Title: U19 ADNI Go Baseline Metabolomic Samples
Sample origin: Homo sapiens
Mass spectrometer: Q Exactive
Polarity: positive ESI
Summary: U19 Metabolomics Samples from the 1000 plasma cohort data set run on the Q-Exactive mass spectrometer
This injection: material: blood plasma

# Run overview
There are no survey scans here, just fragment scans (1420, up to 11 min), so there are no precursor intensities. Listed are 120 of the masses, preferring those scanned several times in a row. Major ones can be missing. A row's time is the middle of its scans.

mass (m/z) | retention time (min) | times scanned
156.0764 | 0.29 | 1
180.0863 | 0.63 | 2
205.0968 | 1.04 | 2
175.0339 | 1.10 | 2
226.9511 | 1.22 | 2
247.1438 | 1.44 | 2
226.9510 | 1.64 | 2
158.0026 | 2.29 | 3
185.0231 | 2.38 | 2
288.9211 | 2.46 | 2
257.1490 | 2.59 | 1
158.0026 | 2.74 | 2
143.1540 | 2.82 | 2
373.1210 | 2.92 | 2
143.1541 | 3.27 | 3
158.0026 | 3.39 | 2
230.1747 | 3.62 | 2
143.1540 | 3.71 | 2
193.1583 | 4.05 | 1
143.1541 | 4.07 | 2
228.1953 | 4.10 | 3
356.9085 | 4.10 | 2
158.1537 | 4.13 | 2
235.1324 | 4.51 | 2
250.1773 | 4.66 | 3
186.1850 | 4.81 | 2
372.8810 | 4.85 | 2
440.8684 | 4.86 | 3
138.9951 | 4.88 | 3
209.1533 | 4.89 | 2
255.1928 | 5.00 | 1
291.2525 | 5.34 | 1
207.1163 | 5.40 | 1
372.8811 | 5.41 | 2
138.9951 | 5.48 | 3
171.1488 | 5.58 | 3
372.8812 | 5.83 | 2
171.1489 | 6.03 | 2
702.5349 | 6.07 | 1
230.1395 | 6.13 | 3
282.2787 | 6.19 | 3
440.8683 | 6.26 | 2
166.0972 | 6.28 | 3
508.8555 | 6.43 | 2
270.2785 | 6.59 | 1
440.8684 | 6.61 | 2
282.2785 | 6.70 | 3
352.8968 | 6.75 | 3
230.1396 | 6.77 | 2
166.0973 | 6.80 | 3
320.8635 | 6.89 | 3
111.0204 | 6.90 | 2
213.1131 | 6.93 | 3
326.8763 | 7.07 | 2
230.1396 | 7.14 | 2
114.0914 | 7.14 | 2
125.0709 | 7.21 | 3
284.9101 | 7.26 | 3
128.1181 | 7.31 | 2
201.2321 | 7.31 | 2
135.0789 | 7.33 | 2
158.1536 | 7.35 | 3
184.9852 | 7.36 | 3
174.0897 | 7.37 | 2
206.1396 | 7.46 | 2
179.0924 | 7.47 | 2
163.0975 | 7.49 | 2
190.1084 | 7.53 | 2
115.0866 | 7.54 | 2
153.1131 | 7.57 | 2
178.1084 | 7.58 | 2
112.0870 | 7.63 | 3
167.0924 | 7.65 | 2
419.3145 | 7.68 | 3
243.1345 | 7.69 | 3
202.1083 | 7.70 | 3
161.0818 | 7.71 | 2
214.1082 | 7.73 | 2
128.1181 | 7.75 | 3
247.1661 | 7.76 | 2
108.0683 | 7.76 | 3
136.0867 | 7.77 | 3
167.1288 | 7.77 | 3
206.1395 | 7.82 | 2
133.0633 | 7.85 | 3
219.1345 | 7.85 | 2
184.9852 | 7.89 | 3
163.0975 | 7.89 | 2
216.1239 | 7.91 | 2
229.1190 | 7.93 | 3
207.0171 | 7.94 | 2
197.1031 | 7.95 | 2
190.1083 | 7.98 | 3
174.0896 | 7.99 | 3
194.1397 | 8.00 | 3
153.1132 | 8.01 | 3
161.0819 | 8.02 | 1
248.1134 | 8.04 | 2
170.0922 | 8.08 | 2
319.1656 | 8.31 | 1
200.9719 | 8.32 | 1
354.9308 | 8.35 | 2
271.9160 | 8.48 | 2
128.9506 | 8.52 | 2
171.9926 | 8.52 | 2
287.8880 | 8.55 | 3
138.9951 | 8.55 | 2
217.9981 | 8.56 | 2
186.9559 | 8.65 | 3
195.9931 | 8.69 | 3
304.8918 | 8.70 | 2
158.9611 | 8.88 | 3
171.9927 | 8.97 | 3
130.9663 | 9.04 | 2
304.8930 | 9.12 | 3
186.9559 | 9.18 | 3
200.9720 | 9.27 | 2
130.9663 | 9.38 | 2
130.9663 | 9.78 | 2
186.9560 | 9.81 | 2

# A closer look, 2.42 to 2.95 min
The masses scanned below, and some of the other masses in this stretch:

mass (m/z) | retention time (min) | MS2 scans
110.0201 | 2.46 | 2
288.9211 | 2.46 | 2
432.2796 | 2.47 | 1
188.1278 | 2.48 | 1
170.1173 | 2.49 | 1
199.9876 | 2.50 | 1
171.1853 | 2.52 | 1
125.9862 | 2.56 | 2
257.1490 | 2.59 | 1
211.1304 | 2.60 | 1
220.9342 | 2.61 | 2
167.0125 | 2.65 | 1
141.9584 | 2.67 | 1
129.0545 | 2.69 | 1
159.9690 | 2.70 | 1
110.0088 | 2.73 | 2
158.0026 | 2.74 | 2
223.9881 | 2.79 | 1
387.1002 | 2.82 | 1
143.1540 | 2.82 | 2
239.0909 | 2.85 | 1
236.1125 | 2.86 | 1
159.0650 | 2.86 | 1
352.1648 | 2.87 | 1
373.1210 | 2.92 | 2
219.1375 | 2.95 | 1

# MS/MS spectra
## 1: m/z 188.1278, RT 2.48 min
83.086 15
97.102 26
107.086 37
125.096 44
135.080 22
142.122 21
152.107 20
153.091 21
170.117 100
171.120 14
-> [M+H]+ of C9H17NO3; best candidate, uncertain: 9-amino-9-oxononanoic acid, NC(=O)CCCCCCCC(=O)O. Estimated probability 0.51. Likely class: Fatty Acyls.
Candidates for C9H17NO3 [M+H]+, with the chance of each:
9-amino-9-oxononanoic acid, NC(=O)CCCCCCCC(=O)O 51%
8-amino-7-oxononanoic acid, CC(N)C(=O)CCCCCC(=O)O 7%
8-amino-2-methyl-8-oxooctanoic acid, CC(CCCCCC(N)=O)C(=O)O 5%
not listed 37%
Peak formulas, by exact mass:
83.086 C6H11+ (C3H7NO3 lost)
97.102 C7H13+ (C2H5NO3 lost)
107.086 C8H11+
125.096 C8H13O+ (CH5NO2 lost)
135.080 C9H11O+ (2 H2O + NH3 lost)
142.122 C8H16NO+ (CH2O2 lost)
152.107 C9H14NO+ (2 H2O lost)
153.091 C9H13O2+ (H2O + NH3 lost)
170.117 C9H16NO2+ (H2O lost)

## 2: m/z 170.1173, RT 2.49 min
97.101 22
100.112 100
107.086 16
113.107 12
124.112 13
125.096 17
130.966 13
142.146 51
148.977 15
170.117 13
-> Comes out with scan 1, and the two masses fit one molecule, C9H17NO3, as [M+H]+ there and [M+H-H2O]+ here. So this ion is probably C9H16NO2+.
Peak formulas, by exact mass:
97.101 C7H13+ (C2H3NO2 lost)
100.112 C6H14N+ (C3H2O2 lost)
107.086 C8H11+ (CH5NO2 lost)
124.112 C8H14N+ (CH2O2 lost)
125.096 C8H13O+ (CH3NO lost)
170.117 precursor

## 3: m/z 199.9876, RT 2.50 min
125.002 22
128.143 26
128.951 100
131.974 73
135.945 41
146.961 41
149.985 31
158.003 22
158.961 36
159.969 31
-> Likely inorganic or metal-containing ion. Estimated probability 0.80.

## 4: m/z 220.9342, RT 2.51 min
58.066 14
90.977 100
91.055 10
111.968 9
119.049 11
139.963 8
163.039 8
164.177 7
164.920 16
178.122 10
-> Likely inorganic or metal-containing ion. Estimated probability 0.80.

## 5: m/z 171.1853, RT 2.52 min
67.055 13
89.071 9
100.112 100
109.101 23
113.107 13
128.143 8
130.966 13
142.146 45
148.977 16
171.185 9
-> C10H23N2+; most likely C10H22N2 as [M+H]+. No structure assigned. Estimated probability 0.86.
Peak formulas, by exact mass:
67.055 C5H7+
100.112 C6H14N+ (C4H9N lost)
113.107 C6H13N2+ (C4H10 lost)
128.143 C8H18N+ (C2H5N lost)
171.185 precursor

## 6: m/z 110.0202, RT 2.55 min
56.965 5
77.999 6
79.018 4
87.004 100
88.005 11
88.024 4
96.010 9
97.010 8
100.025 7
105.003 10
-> Likely inorganic or metal-containing ion. Estimated probability 0.91.

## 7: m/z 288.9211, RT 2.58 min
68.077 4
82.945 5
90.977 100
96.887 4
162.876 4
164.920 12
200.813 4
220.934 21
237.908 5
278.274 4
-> Likely inorganic or metal-containing ion. Estimated probability 0.80.

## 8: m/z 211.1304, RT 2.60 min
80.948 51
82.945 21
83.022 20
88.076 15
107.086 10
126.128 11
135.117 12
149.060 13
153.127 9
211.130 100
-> Tentative composition C10H20NaO3+. Another ion of the same compound would help confirm this. Much of the strong signal is not assigned to this ion.

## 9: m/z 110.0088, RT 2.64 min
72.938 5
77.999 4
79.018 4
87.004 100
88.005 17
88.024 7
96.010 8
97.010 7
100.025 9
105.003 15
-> Reads as magnesium adduct ion (MgC3H4NO2+). Estimated probability 0.94.

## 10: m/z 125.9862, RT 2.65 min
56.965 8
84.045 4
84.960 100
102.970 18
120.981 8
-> Reads as calcium adduct ion (CaC3H4NO2+). Estimated probability 0.65.

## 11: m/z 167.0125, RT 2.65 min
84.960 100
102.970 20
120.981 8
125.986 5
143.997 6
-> Likely inorganic or metal-containing ion. Estimated probability 0.80.

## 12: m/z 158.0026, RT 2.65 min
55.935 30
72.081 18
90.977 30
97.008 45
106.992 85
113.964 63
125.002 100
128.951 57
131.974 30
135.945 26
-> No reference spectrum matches. No confident formula.

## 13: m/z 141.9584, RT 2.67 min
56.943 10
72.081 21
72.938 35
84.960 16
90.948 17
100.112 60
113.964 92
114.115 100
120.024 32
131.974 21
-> Likely inorganic or metal-containing ion. Estimated probability 0.80.

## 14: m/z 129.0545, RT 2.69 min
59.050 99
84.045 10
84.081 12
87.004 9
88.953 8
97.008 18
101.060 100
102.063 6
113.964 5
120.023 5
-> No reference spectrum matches. No confident formula. Losses from the precursor: CO to 101.060. By mass alone: 101.060 C5H9O2+, 84.045 C4H6NO+.

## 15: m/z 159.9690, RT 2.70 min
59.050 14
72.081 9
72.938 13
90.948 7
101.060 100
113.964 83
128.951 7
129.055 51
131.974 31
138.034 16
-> Likely inorganic or metal-containing ion. Estimated probability 0.80.

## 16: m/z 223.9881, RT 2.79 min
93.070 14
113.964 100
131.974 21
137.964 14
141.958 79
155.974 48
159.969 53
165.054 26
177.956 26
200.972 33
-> Likely inorganic or metal-containing ion. Estimated probability 0.80.

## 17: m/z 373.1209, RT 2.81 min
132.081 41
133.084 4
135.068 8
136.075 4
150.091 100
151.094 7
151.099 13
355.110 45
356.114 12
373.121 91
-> Likely Hydroxypioglitazone, CC(O)c1ccc(CCOc2ccc(CC3SC(=O)NC3=O)cc2)nc1 (C19H20N2O4S, [M+H]+). Estimated probability 0.83. Likely class: Phenol ethers.
Candidates for C19H20N2O4S [M+H]+, with the chance of each:
Hydroxypioglitazone, CC(O)c1ccc(CCOc2ccc(CC3SC(=O)NC3=O)cc2)nc1 83%
CCc1ccc(C(O)COc2ccc(CC3SC(=O)NC3=O)cc2)nc1 6%
not listed 11%
Peak formulas, by exact mass:
132.081 C9H10N+
136.075 C8H10NO+ (*Cc1ccc(C(C)O)cn1)
150.091 C9H12NO+ (*CCc1ccc(C(C)O)cn1)
151.099 C9H13NO+•
355.110 C19H19N2O3S+ (H2O lost)
373.121 precursor

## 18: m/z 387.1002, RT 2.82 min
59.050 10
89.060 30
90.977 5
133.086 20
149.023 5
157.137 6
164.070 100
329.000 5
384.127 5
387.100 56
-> Tentative composition C19H19N2O5S+. Estimated probability 0.61. Likely class: Phenol ethers.
Candidates for C19H18N2O5S [M+H]+, with the chance of each:
O=C(O)Cc1ccc(CCOc2ccc(CC3SC(=O)NC3=O)cc2)nc1 21%
not listed 79%
Peak formulas, by exact mass:
59.050 C3H7O+
149.023 C8H5O3+
164.070 C9H10NO2+
387.100 precursor

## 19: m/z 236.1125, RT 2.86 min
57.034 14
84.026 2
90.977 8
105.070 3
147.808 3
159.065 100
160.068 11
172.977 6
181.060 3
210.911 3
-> Likely triacetin, CC(=O)OCC(COC(C)=O)OC(C)=O (C9H14O6, [M+NH4]+). Estimated probability 0.88.
Candidates for C9H14O6 [M+NH4]+, with the chance of each:
triacetin, CC(=O)OCC(COC(C)=O)OC(C)=O 88%
not listed 12%
Peak formulas, by exact mass:
57.034 C3H5O+ (C6H13NO5 lost)
159.065 C7H11O4+ (C2H7NO2 lost)

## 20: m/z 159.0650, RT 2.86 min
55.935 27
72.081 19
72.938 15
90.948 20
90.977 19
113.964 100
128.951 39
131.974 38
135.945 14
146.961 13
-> Tentative composition C7H11O4+. Possibly formed in the source. Much of the strong signal is not assigned to this ion.

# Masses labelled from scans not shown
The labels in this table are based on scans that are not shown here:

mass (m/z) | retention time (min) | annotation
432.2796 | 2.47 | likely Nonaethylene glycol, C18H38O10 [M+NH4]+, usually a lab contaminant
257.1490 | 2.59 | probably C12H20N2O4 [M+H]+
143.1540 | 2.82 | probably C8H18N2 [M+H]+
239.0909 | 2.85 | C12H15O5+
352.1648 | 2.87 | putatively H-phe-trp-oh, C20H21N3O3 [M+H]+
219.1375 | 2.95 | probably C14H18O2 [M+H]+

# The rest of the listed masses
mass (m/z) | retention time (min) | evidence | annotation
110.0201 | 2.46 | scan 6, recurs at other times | probably an inorganic or metal-containing ion (perhaps background, or a peak's tail)
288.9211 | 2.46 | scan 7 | probably an inorganic or metal-containing ion
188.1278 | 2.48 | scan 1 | tentatively 9-amino-9-oxononanoic acid, C9H17NO3 [M+H]+
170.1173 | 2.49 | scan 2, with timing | probably [M+H-H2O]+ of the molecule that gives 188.1278 (tentatively 9-amino-9-oxononanoic acid)
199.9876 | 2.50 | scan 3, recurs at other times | probably an inorganic or metal-containing ion (perhaps background, or a peak's tail)
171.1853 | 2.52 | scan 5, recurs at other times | probably C10H22N2 [M+H]+ (perhaps background, or a peak's tail)
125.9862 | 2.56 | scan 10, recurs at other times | probably a calcium adduct ion (perhaps background, or a peak's tail)
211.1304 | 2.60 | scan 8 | tentatively C10H20NaO3+ (the spectrum may be mixed)
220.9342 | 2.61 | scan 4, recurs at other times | probably an inorganic or metal-containing ion (perhaps background, or a peak's tail)
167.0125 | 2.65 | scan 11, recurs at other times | probably an inorganic or metal-containing ion (perhaps background, or a peak's tail)
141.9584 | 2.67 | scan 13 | probably an inorganic or metal-containing ion
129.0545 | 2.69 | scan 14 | unlabelled
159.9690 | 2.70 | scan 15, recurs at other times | probably an inorganic or metal-containing ion (perhaps background, or a peak's tail)
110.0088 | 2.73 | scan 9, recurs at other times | probably a magnesium adduct ion (perhaps background, or a peak's tail)
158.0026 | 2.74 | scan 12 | unlabelled
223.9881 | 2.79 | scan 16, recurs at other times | probably an inorganic or metal-containing ion (perhaps background, or a peak's tail)
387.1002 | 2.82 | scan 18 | tentatively C19H19N2O5S+
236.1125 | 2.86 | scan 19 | likely triacetin, C9H14O6 [M+NH4]+
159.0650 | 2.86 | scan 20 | tentatively C7H11O4+ (the spectrum may be mixed)
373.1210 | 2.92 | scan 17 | likely Hydroxypioglitazone, C19H20N2O4S [M+H]+

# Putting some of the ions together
- At 2.48 min, 2 masses probably come from one molecule, tentatively 9-amino-9-oxononanoic acid (C9H17NO3): 188.1278 [M+H]+ and 170.1173 [M+H-H2O]+.